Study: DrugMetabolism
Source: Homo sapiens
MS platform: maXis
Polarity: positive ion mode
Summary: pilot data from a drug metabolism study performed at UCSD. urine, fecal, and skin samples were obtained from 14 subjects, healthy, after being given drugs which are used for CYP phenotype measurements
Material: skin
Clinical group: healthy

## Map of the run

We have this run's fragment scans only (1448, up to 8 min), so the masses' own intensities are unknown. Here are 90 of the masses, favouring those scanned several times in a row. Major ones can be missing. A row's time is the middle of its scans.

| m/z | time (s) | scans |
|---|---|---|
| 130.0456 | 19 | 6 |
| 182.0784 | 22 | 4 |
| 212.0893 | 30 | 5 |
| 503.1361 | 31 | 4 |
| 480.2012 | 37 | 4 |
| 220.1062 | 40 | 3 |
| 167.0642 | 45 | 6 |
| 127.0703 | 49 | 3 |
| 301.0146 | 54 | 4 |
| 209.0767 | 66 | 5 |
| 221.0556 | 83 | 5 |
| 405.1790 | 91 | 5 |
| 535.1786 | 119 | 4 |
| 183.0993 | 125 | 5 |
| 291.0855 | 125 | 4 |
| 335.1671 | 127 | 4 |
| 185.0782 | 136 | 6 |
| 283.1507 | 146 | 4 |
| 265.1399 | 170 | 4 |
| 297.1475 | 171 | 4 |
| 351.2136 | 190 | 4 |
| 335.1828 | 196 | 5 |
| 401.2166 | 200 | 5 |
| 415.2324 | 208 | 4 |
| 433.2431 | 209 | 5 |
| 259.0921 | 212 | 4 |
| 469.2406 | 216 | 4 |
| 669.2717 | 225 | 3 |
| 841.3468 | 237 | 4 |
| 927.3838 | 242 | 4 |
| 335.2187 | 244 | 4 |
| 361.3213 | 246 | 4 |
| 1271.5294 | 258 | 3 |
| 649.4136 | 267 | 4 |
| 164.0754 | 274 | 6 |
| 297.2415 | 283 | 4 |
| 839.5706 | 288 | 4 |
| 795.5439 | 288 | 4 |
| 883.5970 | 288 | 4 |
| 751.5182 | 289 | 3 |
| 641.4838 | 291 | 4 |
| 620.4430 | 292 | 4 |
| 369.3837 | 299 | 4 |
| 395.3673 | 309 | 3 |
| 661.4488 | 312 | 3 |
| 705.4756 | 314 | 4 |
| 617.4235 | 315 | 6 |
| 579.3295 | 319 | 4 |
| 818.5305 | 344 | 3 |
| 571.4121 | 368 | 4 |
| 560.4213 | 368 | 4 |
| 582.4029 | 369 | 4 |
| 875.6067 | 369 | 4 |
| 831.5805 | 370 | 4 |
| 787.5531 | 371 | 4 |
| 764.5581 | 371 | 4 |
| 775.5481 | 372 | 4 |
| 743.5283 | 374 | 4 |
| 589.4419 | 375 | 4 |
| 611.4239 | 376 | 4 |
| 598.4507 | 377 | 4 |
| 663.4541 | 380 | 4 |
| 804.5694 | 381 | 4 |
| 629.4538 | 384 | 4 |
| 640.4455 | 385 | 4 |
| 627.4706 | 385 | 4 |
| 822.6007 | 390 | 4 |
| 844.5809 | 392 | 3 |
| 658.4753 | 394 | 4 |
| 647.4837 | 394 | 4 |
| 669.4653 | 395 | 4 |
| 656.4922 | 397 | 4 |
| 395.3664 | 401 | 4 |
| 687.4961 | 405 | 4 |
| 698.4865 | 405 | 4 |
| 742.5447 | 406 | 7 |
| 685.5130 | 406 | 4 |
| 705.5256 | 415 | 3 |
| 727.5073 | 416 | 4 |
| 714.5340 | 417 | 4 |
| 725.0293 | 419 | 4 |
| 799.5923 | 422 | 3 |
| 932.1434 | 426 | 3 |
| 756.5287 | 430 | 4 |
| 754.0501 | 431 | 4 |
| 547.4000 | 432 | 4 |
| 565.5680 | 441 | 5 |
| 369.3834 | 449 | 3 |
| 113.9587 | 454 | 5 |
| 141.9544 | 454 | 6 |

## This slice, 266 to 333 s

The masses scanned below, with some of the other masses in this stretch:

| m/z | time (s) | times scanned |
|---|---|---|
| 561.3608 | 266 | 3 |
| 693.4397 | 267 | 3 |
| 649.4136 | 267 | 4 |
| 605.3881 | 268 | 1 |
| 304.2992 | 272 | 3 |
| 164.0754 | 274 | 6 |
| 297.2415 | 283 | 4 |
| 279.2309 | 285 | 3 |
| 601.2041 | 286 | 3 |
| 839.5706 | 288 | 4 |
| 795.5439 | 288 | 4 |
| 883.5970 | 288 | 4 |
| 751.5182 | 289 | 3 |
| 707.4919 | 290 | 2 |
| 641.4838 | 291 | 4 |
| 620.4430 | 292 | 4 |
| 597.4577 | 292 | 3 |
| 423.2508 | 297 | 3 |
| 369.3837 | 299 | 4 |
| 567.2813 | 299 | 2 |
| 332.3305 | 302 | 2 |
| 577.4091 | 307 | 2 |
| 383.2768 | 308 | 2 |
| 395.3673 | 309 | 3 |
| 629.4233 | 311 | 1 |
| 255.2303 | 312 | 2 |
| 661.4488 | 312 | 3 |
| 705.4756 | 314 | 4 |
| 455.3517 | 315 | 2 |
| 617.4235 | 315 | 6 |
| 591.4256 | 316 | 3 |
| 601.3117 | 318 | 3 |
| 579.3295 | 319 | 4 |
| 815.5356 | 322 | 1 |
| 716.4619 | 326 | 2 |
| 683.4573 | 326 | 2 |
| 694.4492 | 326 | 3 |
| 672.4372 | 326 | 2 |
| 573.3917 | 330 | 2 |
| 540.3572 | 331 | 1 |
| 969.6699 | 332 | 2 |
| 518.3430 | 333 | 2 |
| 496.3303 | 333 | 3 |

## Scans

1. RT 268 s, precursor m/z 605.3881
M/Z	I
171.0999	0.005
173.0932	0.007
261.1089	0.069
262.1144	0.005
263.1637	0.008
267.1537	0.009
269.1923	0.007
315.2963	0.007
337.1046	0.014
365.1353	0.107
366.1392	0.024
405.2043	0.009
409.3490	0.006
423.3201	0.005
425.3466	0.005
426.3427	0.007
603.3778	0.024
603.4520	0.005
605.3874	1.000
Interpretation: Best ion formula, uncertain: C29H58NaO11+. Another ion of the same compound would help confirm this.

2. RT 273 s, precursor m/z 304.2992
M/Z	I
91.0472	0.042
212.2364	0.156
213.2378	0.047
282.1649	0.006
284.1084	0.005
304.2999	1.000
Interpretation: Benzododecinium, CCCCCCCCCCCC[N+](C)(C)Cc1ccccc1 or a close isomer (C21H38N, [M]+).
Peak formulas, by exact mass: m/z 212.2364 C14H30N+ (loss of C7H8) | m/z 304.2999 C21H38N+ precursor

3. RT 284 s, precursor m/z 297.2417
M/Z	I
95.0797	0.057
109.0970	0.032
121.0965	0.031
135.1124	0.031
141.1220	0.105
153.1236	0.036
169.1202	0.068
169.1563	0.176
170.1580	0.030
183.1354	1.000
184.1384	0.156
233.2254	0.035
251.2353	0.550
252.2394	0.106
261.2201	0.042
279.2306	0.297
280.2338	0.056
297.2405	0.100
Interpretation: Ion C18H33O3+, likely [M+H]+ of C18H32O3; structure open.
Peak formulas, by exact mass: m/z 169.1202 C10H17O2+ (loss of C8H16O) | m/z 169.1563 C11H21O+ (loss of C7H12O2) | m/z 183.1354 C11H19O2+ (loss of C7H14O) | m/z 251.2353 C17H31O+ (loss of CH2O2) | m/z 261.2201 C18H29O+ (loss of 2 H2O) | m/z 279.2306 C18H31O2+ (loss of H2O) | m/z 297.2405 C18H33O3+ precursor

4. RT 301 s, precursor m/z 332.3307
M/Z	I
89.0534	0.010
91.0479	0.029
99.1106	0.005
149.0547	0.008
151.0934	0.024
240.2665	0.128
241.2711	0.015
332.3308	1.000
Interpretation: Benzyl-dimethyl-tetradecylammonium, CCCCCCCCCCCCCC[N+](C)(C)Cc1ccccc1 or a close isomer (C23H42N, [M]+). Likely class: Benzene and substituted derivatives.
Peak formulas, by exact mass: m/z 240.2665 C16H34N+ (loss of C7H8) | m/z 332.3308 C23H42N+ precursor

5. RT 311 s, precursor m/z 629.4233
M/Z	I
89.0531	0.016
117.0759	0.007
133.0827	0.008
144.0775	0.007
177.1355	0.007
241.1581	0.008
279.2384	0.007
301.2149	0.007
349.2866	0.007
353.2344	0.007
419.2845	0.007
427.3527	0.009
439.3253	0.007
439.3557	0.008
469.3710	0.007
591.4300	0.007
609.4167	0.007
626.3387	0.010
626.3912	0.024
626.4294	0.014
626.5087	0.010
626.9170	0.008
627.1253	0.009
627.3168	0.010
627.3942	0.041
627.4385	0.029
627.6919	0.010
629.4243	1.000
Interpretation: Mass differences fit HF to 609.4167.

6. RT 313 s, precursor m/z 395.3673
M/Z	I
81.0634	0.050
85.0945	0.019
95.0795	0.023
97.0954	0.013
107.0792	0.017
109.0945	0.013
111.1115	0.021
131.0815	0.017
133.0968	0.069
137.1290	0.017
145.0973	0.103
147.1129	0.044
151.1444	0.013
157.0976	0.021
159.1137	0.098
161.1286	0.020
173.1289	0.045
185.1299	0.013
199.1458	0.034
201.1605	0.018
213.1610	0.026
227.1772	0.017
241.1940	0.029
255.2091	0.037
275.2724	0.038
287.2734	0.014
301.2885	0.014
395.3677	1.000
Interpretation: Best ion formula, uncertain: C29H47+. This scan alone may not settle the call.

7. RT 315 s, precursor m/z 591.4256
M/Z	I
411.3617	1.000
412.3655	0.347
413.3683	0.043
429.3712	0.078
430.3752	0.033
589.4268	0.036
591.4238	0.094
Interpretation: Ion C35H59O7+, likely [M+H]+ of C35H58O7; structure open.
Structure candidates for C35H58O7 [M+H]+, most likely first: CCC(CCC(C)C1CCC2C3C(=O)C=C4CC(OC5OC(CO)C(O)C(O)C5O)CCC4(C)C3CCC12C)C(C)C 47% | none of these 53%
Peak formulas, by exact mass: m/z 411.3617 C29H47O+ (loss of C6H12O6) | m/z 429.3712 C29H49O2+ (loss of C6H10O5) | m/z 591.4238 C35H59O7+ precursor

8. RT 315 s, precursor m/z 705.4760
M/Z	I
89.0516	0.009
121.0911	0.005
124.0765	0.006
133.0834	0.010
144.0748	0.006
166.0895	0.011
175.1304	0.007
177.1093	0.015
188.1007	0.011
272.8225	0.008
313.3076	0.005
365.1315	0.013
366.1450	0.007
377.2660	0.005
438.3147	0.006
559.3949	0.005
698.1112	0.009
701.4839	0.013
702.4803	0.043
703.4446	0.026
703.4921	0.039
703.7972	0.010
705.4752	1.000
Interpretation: Small ions: 144.0748 C5H10N3O2+, 124.0765 C7H10NO+.

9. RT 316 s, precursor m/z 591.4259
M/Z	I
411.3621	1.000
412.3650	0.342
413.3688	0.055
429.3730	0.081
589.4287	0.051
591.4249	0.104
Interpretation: Ion C35H59O7+, likely [M+H]+ of C35H58O7; structure open.
Structure candidates for C35H58O7 [M+H]+, most likely first: CCC(CCC(C)C1CCC2C3C(=O)C=C4CC(OC5OC(CO)C(O)C(O)C5O)CCC4(C)C3CCC12C)C(C)C 47% | none of these 53%
Peak formulas, by exact mass: m/z 411.3621 C29H47O+ (loss of C6H12O6) | m/z 429.3730 C29H49O2+ (loss of C6H10O5) | m/z 591.4249 C35H59O7+ precursor

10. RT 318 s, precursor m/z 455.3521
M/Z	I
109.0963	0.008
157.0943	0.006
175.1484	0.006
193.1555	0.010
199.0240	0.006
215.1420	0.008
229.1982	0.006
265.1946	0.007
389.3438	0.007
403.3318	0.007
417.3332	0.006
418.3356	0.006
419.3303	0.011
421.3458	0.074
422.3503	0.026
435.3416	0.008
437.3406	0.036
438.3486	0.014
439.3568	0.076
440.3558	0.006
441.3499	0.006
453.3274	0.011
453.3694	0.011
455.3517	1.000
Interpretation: Best ion formula, uncertain: C30H47O3+. This scan alone may not settle the call.

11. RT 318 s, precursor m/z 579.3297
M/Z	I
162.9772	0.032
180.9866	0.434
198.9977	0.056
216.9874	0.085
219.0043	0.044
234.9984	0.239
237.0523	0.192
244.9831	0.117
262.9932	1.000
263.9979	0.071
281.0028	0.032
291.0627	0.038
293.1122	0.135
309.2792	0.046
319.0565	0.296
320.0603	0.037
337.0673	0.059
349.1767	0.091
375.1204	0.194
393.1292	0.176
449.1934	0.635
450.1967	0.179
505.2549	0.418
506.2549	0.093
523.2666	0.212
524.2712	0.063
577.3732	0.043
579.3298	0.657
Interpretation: Best ion formula, uncertain: C28H52O10P+.
Peak formulas, by exact mass: m/z 198.9977 C4H8O7P+ | m/z 216.9874 C7H6O6P+ | m/z 219.0043 C7H8O6P+ | m/z 234.9984 C7H8O7P+ | m/z 244.9831 C8H6O7P+ | m/z 262.9932 C8H8O8P+ | m/z 293.1122 C12H22O6P+ | m/z 309.2792 C20H37O2+ | m/z 337.0673 C12H18O9P+ | m/z 349.1767 C16H30O6P+ | m/z 393.1292 C16H26O9P+ (loss of C12H26O) | m/z 449.1934 C20H34O9P+ (loss of C8H18O) | m/z 505.2549 C24H42O9P+ (loss of C4H10O) | m/z 523.2666 C24H44O10P+ (loss of C4H8) | m/z 579.3298 C28H52O10P+ precursor

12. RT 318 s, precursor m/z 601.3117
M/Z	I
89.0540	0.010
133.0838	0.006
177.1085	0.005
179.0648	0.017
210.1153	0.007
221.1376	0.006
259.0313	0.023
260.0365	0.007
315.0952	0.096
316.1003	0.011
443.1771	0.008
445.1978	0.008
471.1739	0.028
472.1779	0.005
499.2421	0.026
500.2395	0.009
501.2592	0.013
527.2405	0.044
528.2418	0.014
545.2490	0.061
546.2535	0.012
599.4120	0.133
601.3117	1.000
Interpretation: Ion C28H51NaO10P+, likely [M+Na]+ of C28H51O10P; structure open. This scan alone may not settle the call.
Peak formulas, by exact mass: m/z 133.0838 C6H13O3+ | m/z 221.1376 C10H21O5+ | m/z 443.1771 C19H33NaO8P+ (loss of C9H18O2) | m/z 471.1739 C20H33NaO9P+ (loss of C8H18O) | m/z 527.2405 C24H41NaO9P+ (loss of C4H10O) | m/z 545.2490 C24H43NaO10P+ (loss of C4H8) | m/z 601.3117 C28H51NaO10P+ precursor

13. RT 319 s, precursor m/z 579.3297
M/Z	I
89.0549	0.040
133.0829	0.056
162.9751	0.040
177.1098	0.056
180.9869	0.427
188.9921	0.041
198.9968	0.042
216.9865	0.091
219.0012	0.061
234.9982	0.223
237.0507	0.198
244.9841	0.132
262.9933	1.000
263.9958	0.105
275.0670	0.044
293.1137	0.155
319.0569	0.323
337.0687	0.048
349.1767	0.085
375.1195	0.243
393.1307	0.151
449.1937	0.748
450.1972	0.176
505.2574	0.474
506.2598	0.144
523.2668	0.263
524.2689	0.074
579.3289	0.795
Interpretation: Elutes with scan 12, and together they fit one molecule, C28H51O10P, as [M+Na]+ there and [M+H]+ here. The ion is then C28H52O10P+.
Peak formulas, by exact mass: m/z 177.1098 C8H17O4+ | m/z 188.9921 C6H6O5P+ | m/z 216.9865 C7H6O6P+ | m/z 234.9982 C7H8O7P+ | m/z 237.0507 C8H14O6P+ | m/z 244.9841 C8H6O7P+ | m/z 262.9933 C8H8O8P+ | m/z 337.0687 C12H18O9P+ | m/z 349.1767 C16H30O6P+ | m/z 393.1307 C16H26O9P+ (loss of C12H26O) | m/z 449.1937 C20H34O9P+ (loss of C8H18O) | m/z 505.2574 C24H42O9P+ (loss of C4H10O) | m/z 523.2668 C24H44O10P+ (loss of C4H8) | m/z 579.3289 C28H52O10P+ precursor

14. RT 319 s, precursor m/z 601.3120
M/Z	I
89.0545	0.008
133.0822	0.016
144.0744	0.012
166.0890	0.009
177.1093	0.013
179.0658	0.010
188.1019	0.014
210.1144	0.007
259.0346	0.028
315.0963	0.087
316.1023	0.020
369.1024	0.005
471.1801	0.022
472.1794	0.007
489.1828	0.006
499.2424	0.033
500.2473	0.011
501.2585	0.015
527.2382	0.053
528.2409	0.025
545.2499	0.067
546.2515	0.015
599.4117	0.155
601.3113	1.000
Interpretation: Ion C28H51NaO10P+, likely [M+Na]+ of C28H51O10P; structure open. This scan alone may not settle the call.
Peak formulas, by exact mass: m/z 179.0658 C8H12NaO3+ | m/z 527.2382 C24H41NaO9P+ (loss of C4H10O) | m/z 545.2499 C24H43NaO10P+ (loss of C4H8) | m/z 601.3113 C28H51NaO10P+ precursor

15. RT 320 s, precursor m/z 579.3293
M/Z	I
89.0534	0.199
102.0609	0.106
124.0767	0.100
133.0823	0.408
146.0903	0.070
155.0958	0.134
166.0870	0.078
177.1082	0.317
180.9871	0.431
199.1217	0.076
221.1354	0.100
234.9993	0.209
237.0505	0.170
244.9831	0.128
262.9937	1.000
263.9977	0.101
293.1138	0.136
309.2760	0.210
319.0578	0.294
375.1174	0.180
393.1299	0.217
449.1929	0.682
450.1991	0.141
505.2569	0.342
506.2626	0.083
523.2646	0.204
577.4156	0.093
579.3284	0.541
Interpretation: Appears at about the same time as scan 12, and together they fit one molecule, C28H51O10P, as [M+Na]+ there and [M+H]+ here. So this ion is probably C28H52O10P+.
Peak formulas, by exact mass: m/z 180.9871 C4H6O6P+ | m/z 221.1354 C10H21O5+ | m/z 237.0505 C8H14O6P+ | m/z 244.9831 C8H6O7P+ | m/z 309.2760 C20H37O2+ | m/z 393.1299 C16H26O9P+ (loss of C12H26O) | m/z 449.1929 C20H34O9P+ (loss of C8H18O) | m/z 505.2569 C24H42O9P+ (loss of C4H10O) | m/z 523.2646 C24H44O10P+ (loss of C4H8) | m/z 579.3284 C28H52O10P+ precursor

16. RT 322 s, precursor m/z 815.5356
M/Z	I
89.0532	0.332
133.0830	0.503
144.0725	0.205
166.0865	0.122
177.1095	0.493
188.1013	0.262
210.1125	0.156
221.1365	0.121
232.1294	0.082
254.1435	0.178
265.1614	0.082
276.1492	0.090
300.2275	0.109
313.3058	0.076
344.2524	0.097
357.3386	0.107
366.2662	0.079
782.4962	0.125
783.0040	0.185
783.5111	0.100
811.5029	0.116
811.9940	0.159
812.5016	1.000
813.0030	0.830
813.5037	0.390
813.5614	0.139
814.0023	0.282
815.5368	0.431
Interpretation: Best ion formula, uncertain: C46H81KO7P+. Another ion of the same compound would help confirm this. Much of the strong signal is not assigned to this ion.

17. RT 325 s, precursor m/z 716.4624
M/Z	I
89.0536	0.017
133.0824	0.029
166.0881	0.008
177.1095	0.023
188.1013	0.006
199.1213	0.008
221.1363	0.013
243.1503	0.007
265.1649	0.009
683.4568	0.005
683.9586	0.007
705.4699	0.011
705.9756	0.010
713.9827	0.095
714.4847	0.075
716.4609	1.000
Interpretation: Best ion formula, uncertain: C34H70NO12S+. This scan alone may not settle the call.

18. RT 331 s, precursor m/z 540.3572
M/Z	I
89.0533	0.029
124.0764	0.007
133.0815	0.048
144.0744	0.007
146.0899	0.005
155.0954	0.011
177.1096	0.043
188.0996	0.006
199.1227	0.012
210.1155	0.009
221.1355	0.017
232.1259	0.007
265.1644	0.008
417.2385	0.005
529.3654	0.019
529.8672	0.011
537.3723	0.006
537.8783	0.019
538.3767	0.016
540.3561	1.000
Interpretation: Small ions: 144.0744 C5H10N3O2+, 124.0764 C7H10NO+.

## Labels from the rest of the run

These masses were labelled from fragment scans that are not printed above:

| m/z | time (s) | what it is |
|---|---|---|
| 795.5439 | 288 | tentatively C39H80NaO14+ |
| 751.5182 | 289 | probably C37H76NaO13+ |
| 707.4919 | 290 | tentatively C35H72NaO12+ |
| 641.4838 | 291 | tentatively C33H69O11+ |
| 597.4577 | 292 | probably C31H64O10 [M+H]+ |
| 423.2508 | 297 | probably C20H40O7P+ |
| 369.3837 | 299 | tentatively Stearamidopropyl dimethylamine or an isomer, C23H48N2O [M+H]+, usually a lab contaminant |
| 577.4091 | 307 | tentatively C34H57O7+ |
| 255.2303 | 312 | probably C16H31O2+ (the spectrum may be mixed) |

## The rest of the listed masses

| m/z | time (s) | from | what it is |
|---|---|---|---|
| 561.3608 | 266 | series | likely a PEG-type polymer or detergent, in a series with steps of C2H4O |
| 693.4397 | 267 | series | likely a PEG-type polymer or detergent, in a series with steps of C2H4O |
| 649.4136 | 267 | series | likely a PEG-type polymer or detergent, in a series with steps of C2H4O |
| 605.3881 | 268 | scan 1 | tentatively C29H58NaO11+, in a PEG-type series, so probably a contaminant |
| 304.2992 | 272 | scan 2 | Benzododecinium or an isomer, C21H38N [M]+, usually a lab contaminant |
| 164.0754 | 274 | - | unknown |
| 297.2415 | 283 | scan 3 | probably C18H32O3 [M+H]+ |
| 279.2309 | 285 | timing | probably [M+H-H2O]+ of the molecule that gives 297.2415 (C18H32O3) |
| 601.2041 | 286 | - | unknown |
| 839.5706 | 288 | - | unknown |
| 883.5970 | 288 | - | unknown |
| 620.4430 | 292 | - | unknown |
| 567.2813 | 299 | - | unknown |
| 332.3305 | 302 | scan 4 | Benzyl-dimethyl-tetradecylammonium or an isomer, C23H42N [M]+, usually a lab contaminant |
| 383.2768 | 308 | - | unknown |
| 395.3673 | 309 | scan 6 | tentatively C29H47+ |
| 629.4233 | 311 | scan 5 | unknown |
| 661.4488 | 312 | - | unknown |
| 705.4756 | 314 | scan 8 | unknown |
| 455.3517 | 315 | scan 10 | tentatively C30H47O3+ |
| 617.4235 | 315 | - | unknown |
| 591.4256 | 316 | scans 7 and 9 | probably C35H58O7 [M+H]+ |
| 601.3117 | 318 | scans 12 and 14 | probably C28H51O10P [M+Na]+ |
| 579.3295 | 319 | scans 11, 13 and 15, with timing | probably [M+H]+ of the molecule that gives 601.3117 (C28H51O10P) |
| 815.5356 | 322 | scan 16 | tentatively C46H81KO7P+ (the spectrum may be mixed) |
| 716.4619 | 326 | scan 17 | tentatively C34H70NO12S+, in a PEG-type series, so probably a contaminant |
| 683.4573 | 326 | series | likely a PEG-type polymer or detergent, in a series with steps of C2H4O |
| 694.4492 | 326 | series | likely a PEG-type polymer or detergent, in a series with steps of C2H4O |
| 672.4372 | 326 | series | likely a PEG-type polymer or detergent, in a series with steps of C2H4O |
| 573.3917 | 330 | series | likely a PEG-type polymer or detergent, in a series with steps of C2H4O |
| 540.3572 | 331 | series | likely a PEG-type polymer or detergent, in a series with steps of C2H4O |
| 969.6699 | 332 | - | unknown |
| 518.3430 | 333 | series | likely a PEG-type polymer or detergent, in a series with steps of C2H4O |
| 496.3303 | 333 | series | likely a PEG-type polymer or detergent, in a series with steps of C2H4O |

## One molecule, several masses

- At 283 s, 2 masses probably come from one molecule, C18H32O3: 297.2415 [M+H]+ and 279.2309 [M+H-H2O]+.
- At 318 s, 2 masses probably come from one molecule, C28H51O10P: 601.3117 [M+Na]+ and 579.3295 [M+H]+.